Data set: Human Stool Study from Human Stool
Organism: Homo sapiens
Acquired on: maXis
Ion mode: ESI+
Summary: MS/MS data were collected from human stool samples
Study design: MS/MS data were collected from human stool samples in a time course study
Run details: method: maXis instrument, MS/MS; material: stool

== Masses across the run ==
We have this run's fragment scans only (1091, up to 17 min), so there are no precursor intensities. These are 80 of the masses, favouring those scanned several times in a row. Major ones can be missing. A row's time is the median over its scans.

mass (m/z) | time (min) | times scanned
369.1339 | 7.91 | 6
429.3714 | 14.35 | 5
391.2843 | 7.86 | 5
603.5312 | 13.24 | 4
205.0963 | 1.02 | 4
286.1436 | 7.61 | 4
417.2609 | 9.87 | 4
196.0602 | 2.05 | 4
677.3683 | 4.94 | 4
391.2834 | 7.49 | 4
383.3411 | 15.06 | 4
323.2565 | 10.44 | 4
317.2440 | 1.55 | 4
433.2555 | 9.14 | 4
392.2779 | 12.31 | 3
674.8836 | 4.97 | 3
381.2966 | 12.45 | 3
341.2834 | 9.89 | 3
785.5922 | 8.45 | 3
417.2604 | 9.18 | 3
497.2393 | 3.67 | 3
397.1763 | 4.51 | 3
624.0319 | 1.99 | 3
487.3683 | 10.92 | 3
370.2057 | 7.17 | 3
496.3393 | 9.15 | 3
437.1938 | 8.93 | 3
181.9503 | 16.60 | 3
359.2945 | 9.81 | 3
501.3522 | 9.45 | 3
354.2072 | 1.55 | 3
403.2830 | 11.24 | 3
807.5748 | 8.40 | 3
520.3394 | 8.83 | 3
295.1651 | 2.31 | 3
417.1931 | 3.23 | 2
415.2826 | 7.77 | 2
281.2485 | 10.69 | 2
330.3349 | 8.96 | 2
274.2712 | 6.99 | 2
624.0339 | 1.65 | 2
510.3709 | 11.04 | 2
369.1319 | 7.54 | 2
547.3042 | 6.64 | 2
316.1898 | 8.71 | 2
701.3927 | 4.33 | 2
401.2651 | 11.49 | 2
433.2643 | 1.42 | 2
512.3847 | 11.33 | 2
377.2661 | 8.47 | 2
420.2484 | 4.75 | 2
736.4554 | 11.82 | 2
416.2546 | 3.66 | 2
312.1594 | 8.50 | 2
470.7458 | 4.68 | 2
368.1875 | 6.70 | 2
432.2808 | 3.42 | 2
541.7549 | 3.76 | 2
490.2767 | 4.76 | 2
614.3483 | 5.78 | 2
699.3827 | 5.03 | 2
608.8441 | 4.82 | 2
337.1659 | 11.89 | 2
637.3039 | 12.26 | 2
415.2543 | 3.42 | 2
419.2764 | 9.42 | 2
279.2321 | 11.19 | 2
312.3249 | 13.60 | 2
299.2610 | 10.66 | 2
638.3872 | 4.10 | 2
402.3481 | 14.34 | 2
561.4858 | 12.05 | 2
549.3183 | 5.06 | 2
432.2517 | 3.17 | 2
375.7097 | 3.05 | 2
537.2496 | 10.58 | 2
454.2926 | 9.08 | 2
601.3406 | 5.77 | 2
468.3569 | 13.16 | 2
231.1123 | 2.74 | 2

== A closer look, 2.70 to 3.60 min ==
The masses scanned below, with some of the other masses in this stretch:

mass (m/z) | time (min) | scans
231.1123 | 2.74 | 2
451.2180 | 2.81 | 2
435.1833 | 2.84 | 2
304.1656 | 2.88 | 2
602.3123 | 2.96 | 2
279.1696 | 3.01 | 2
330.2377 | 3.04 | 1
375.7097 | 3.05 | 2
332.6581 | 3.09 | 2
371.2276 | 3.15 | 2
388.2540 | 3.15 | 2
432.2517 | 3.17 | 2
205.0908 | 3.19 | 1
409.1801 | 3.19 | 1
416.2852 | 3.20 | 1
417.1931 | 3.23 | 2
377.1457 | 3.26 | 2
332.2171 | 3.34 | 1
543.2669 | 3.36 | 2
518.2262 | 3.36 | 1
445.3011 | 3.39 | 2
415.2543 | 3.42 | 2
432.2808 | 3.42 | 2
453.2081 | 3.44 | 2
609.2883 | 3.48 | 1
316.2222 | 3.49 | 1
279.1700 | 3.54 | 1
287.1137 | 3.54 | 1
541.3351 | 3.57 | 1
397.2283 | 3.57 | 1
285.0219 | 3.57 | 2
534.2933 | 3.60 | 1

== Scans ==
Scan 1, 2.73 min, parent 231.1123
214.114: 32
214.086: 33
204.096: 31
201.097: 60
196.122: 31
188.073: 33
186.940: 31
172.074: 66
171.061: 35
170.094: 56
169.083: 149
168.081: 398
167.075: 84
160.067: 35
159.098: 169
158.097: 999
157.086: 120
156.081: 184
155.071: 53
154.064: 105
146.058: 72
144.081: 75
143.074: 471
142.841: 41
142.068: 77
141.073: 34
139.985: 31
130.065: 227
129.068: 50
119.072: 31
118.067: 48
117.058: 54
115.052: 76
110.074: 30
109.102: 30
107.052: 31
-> C13H14N2O2, [M+H]+: Tetrahydroharman-3-carboxylic acid or an isomer (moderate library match). CC1NC(C(=O)O)Cc2c1[nH]c1ccccc21. (Alkaloids and derivatives > Harmala alkaloids).
Peaks:
168.081: C12H10N+ (CH5NO2 lost)
158.097: C11H12N+ (C2H3NO2 lost)
156.081: C11H10N+ (C2H5NO2 lost)
154.064: C11H8N+ (C2H7NO2 lost)
144.081: C10H10N+ (C3H5NO2 lost)
130.065: C9H8N+
129.068: C10H9+

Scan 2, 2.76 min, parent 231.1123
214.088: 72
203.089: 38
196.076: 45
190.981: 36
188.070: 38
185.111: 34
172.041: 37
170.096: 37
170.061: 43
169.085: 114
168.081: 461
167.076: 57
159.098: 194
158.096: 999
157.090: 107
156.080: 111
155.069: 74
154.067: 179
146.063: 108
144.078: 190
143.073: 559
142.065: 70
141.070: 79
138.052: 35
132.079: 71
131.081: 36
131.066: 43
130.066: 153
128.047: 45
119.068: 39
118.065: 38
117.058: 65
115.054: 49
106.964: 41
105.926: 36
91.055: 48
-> C13H14N2O2, [M+H]+: Tetrahydroharman-3-carboxylic acid or an isomer (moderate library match). CC1NC(C(=O)O)Cc2c1[nH]c1ccccc21. (Harmala alkaloids).
Peaks:
214.088: C13H12NO2+ (NH3 lost)
196.076: C13H10NO+ (H2O + NH3 lost)
188.070: C11H10NO2+ (C2H5N lost)
170.096: C12H12N+ (CH3NO2 lost)
168.081: C12H10N+ (CH5NO2 lost)
158.096: C11H12N+ (C2H3NO2 lost)
156.080: C11H10N+ (C2H5NO2 lost)
142.065: C10H8N+ (C3H7NO2 lost)
130.066: C9H8N+
118.065: C8H8N+

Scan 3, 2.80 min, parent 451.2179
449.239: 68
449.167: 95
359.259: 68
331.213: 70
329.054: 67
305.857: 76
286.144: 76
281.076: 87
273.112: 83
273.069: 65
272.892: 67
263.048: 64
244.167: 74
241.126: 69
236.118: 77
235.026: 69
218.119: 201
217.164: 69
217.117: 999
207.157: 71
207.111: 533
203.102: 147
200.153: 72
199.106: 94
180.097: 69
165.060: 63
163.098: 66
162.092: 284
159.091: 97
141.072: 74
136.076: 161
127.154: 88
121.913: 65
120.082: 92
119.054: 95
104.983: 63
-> C21H31N4O7+; most likely C21H30N4O7 as [M+H]+. No structure assigned. Likely class: Polypeptides. A better scan would help confirm this.
Structure candidates for C21H30N4O7 [M+H]+, most likely first:
0.19 CC(O)C(NC(=O)C1CCCN1C(=O)C(Cc1ccccc1)NC(=O)C(N)CO)C(=O)O (in silico)
0.81 something else
Peaks:
286.144: C17H20NO3+
281.076: C12H13N2O6+
273.112: C16H17O4+
236.118: C15H14N3+
217.117: C9H17N2O4+
203.102: C8H15N2O4+
180.097: C5H14N3O4+
162.092: C10H12NO+
159.091: C10H11N2+
136.076: C8H10NO+

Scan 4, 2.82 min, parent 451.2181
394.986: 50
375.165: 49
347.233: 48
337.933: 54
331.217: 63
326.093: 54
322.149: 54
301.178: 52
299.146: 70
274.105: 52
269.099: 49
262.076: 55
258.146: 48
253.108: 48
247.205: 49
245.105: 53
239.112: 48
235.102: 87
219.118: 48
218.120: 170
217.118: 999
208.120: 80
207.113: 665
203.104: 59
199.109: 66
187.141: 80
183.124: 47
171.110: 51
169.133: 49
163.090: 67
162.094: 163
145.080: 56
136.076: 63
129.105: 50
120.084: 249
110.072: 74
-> C21H31N4O7+; most likely C21H30N4O7 as [M+H]+. No structure assigned. Likely class: Polypeptides.
Structure candidates for C21H30N4O7 [M+H]+, most likely first:
0.21 CC(O)C(NC(=O)C1CCCN1C(=O)C(Cc1ccccc1)NC(=O)C(N)CO)C(=O)O (in silico)
0.79 something else
Peaks:
375.165: C18H23N4O5+ (C3H8O2 lost)
347.233: C20H31N2O3+
253.108: C13H17O5+
247.205: C17H27O+
235.102: C7H15N4O5+
219.118: C17H15+
217.118: C9H17N2O4+
207.113: C11H15N2O2+
203.104: C8H15N2O4+
199.109: C9H15N2O3+
183.124: C8H15N4O+
169.133: C9H17N2O+
136.076: C8H10NO+
110.072: C5H8N3+

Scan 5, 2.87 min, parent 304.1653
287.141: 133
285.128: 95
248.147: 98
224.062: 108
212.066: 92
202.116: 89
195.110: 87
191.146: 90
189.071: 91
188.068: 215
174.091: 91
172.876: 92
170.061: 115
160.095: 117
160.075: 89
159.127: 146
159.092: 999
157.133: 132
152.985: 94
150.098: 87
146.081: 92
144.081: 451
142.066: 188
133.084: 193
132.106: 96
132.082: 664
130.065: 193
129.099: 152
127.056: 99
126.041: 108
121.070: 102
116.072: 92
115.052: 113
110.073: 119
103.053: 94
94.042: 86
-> C16H22N3O3+; most likely C16H21N3O3 as [M+H]+. No structure assigned.
Structure candidates for C16H21N3O3 [M+H]+, most likely first:
0.34 tryptophylvaline, CC(C)C(NC(=O)C(N)Cc1c[nH]c2ccccc12)C(=O)O
0.07 2-(2-aminopentanoylamino)-3-(1H-indol-3-yl)propanoic acid, CCCC(N)C(=O)NC(Cc1c[nH]c2ccccc12)C(=O)O
0.05 Val-trp, CC(C)C(N)C(=O)NC(Cc1c[nH]c2ccccc12)C(=O)O
0.04 COC(=O)C(C)(C)NC(=O)C(N)Cc1c[nH]c2ccccc12 (in silico)
0.50 something else
Peaks:
174.091: C11H12NO+
170.061: C11H8NO+
160.075: C10H10NO+
159.092: C10H11N2+
157.133: C8H17N2O+
146.081: C6H12NO3+
144.081: C10H10N+
142.066: C10H8N+
132.082: C9H10N+
130.065: C9H8N+
116.072: C5H10NO2+
103.053: C8H7+

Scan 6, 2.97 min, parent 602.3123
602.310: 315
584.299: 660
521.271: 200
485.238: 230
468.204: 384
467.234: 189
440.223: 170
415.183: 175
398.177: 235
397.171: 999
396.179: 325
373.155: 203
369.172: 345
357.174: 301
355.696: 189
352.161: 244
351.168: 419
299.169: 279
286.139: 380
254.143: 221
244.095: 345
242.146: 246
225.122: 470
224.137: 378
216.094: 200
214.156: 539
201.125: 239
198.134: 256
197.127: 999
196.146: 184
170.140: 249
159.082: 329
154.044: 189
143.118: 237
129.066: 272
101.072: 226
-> C25H44N7O10+; most likely C25H43N7O10 as [M+H]+. No structure assigned. Likely class: Carboxylic acids and derivatives. A better scan would help confirm this.
Peaks:
602.310: precursor
584.299: C25H42N7O9+ (H2O lost)
521.271: C24H37N6O7+
468.204: C15H30N7O10+
467.234: C18H35N4O10+
373.155: C11H25N4O10+
351.168: C16H23N4O5+
242.146: C6H20N5O5+
201.125: C9H17N2O3+
198.134: C8H16N5O+
170.140: C7H16N5+
143.118: C7H15N2O+
129.066: C5H9N2O2+

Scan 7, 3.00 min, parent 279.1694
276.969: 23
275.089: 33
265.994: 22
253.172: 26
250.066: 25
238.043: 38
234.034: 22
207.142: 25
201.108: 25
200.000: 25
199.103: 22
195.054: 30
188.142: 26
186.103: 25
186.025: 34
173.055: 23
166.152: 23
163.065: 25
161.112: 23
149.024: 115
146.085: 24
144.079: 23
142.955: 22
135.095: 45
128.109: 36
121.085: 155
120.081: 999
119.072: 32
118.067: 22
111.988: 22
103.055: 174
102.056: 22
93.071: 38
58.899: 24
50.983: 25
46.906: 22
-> Tentatively 2-[[(2S)-2-amino-3-phenylpropanoyl]amino]hexanoic acid, CCCCC(NC(=O)C(N)Cc1ccccc1)C(=O)O or a related isomer (C15H22N2O3, [M+H]+). Likely class: Carboxylic acids and derivatives.
Peaks:
149.024: C8H5O3+
120.081: C8H10N+
103.055: C8H7+

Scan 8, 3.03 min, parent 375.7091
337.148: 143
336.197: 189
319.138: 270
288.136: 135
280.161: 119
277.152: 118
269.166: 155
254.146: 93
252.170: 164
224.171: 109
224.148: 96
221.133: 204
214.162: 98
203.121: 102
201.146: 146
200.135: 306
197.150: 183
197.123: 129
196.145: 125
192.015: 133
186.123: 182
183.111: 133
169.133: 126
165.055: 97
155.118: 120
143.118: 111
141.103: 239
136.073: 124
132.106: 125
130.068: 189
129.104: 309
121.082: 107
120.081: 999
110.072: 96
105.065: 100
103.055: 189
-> Fragments with one fitting formula: 120.081 C8H10N+, 105.065 C3H9N2O2+, 103.055 C8H7+. No formula scored well. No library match.

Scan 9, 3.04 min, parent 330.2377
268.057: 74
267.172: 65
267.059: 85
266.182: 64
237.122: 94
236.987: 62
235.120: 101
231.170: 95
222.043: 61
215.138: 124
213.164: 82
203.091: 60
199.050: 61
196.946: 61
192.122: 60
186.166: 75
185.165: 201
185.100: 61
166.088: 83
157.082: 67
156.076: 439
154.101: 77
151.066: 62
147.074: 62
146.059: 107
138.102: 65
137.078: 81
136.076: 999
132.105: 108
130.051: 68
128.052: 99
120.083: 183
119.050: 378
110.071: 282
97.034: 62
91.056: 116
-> Best ion formula, uncertain: C16H32N3O4+. A better scan would help confirm this.
Structure candidates for C16H31N3O4 [M+H]+, most likely first:
0.14 Val-Val-Ile, CCC(C)C(NC(=O)C(NC(=O)C(N)C(C)C)C(C)C)C(=O)O
0.86 something else
Peaks:
267.172: C14H23N2O3+
231.170: C11H23N2O3+ (C5H9NO lost)
215.138: C10H19N2O3+
192.122: C8H18NO4+
185.165: C10H21N2O+
156.076: C6H10N3O2+
146.059: C9H8NO+
138.102: C7H12N3+
136.076: C8H10NO+
119.050: C8H7O+
110.071: C5H8N3+

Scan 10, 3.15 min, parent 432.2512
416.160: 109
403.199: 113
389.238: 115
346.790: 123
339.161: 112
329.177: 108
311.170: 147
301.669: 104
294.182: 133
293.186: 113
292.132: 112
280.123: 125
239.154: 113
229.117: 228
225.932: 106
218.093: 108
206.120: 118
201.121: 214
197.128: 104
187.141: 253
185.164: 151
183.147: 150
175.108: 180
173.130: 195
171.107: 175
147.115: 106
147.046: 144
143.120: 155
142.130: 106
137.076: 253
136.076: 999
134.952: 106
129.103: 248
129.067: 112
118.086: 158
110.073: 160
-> Fragments with one fitting formula: 129.103 C6H13N2O+, 118.086 C5H12NO2+. No formula scored well. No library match.

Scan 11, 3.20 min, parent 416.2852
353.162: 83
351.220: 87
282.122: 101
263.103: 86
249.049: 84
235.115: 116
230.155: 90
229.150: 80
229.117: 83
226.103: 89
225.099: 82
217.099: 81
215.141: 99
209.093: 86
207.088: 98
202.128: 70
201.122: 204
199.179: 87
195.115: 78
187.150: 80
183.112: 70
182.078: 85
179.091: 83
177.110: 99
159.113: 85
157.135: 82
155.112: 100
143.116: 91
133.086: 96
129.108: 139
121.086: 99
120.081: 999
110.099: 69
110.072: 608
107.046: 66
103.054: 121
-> Fragments with one fitting formula: 120.081 C8H10N+, 103.054 C8H7+. No formula scored well. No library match.

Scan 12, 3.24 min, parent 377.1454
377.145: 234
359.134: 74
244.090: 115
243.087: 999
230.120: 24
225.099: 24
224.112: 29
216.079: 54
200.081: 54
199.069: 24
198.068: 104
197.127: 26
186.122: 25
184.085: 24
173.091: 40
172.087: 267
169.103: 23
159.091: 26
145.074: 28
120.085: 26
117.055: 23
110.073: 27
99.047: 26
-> C17H20N4O6, [M+H]+: Riboflavin or an isomer (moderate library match). Cc1cc2nc3c(=O)[nH]c(=O)nc-3n(CC(O)C(O)C(O)CO)c2cc1C. (Pteridines and derivatives).
Peaks:
377.145: precursor
359.134: C17H19N4O5+ (H2O lost)
200.081: C11H10N3O+
172.087: C10H10N3+
117.055: C5H9O3+

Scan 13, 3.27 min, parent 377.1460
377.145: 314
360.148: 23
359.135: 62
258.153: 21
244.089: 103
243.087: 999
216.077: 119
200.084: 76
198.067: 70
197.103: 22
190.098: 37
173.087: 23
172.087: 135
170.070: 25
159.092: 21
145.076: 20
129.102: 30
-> Riboflavin, Cc1cc2nc3c(=O)[nH]c(=O)nc-3n(CC(O)C(O)C(O)CO)c2cc1C; C17H20N4O6, [M+H]+. No standard was run. Likely class: Pteridines and derivatives.
Structure candidates for C17H20N4O6 [M+H]+, most likely first:
0.92 Riboflavin, Cc1cc2nc3c(=O)[nH]c(=O)nc-3n(CC(O)C(O)C(O)CO)c2cc1C
0.08 something else
Peaks:
377.145: precursor
359.135: C17H19N4O5+ (H2O lost)
216.077: C11H10N3O2+
172.087: C10H10N3+

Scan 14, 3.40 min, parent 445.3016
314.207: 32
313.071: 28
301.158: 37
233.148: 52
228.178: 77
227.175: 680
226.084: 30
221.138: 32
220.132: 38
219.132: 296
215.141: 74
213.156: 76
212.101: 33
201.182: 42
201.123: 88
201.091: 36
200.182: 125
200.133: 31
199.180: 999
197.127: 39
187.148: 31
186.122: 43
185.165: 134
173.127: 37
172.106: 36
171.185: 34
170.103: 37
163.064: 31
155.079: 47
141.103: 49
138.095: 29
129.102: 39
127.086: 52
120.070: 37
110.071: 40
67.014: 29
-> C21H41N4O6+; most likely C21H40N4O6 as [M+H]+. No structure assigned.
Peaks:
233.148: C10H21N2O4+
227.175: C12H23N2O2+
219.132: C9H19N2O4+
201.123: C9H17N2O3+
199.180: C11H23N2O+
186.122: C8H16N3O2+
185.165: C10H21N2O+
141.103: C7H13N2O+
127.086: C6H11N2O+

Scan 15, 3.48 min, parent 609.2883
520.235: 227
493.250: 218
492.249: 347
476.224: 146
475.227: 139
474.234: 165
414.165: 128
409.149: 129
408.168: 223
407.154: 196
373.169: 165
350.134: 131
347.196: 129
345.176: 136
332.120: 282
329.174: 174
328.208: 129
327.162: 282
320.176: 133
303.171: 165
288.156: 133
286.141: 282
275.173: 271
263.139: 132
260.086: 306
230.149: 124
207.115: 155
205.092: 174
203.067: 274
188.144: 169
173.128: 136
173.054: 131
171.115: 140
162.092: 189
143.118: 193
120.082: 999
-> Fragments with one fitting formula: 173.054 C6H9N2O4+, 120.082 C8H10N+. No formula scored well. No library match.

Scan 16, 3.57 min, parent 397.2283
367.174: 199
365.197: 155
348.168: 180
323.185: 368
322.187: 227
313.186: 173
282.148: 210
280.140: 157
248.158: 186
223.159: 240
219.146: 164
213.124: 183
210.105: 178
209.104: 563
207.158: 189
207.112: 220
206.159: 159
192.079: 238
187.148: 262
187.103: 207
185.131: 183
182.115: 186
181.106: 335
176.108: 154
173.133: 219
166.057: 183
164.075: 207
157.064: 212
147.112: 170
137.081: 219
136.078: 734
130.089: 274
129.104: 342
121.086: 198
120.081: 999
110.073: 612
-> Fragments with one fitting formula: 173.133 C13H17+, 120.081 C8H10N+. No formula scored well. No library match.

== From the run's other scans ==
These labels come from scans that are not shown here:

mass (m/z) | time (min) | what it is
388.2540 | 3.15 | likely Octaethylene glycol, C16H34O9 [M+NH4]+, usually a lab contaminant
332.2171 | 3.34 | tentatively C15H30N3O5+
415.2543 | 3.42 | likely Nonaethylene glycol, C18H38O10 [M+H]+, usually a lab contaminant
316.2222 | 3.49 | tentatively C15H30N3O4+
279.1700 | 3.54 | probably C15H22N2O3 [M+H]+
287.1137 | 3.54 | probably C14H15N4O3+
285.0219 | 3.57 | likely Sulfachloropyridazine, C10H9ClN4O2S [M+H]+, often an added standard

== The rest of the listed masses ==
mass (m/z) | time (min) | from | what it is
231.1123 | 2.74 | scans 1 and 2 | tentatively Tetrahydroharman-3-carboxylic acid or an isomer, C13H14N2O2 [M+H]+
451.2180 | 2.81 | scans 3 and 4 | probably C21H30N4O7 [M+H]+
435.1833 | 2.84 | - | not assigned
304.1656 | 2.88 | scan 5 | probably C16H21N3O3 [M+H]+
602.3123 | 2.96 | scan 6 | probably C25H43N7O10 [M+H]+
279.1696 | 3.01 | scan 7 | tentatively 2-[[(2S)-2-amino-3-phenylpropanoyl]amino]hexanoic acid or an isomer, C15H22N2O3 [M+H]+
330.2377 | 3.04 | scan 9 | tentatively C16H32N3O4+
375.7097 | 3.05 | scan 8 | not assigned
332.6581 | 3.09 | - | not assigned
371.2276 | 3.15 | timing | probably [M+H]+ of the molecule that gives 388.2540 (likely Octaethylene glycol), usually a lab contaminant
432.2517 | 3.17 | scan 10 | not assigned
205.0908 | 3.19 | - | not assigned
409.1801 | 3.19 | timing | probably [M+K]+ of the molecule that gives 388.2540 (likely Octaethylene glycol), usually a lab contaminant
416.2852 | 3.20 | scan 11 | not assigned
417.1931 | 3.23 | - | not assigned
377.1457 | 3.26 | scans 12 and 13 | Riboflavin, C17H20N4O6 [M+H]+
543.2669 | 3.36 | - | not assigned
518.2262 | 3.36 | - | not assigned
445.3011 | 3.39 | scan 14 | probably C21H40N4O6 [M+H]+
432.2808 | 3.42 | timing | probably [M+NH4]+ of the molecule that gives 415.2543 (likely Nonaethylene glycol), usually a lab contaminant
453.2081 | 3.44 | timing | probably [M+K]+ of the molecule that gives 415.2543 (likely Nonaethylene glycol), usually a lab contaminant
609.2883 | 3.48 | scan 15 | not assigned
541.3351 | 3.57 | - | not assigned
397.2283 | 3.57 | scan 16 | not assigned
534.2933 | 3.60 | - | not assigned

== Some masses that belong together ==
- At 3.15 min, 3 masses probably come from one molecule, likely Octaethylene glycol (C16H34O9), usually a lab contaminant: 388.2540 [M+NH4]+, 371.2276 [M+H]+ and 409.1801 [M+K]+.
- At 3.42 min, 3 masses probably come from one molecule, likely Nonaethylene glycol (C18H38O10), usually a lab contaminant: 415.2543 [M+H]+, 432.2808 [M+NH4]+ and 453.2081 [M+K]+.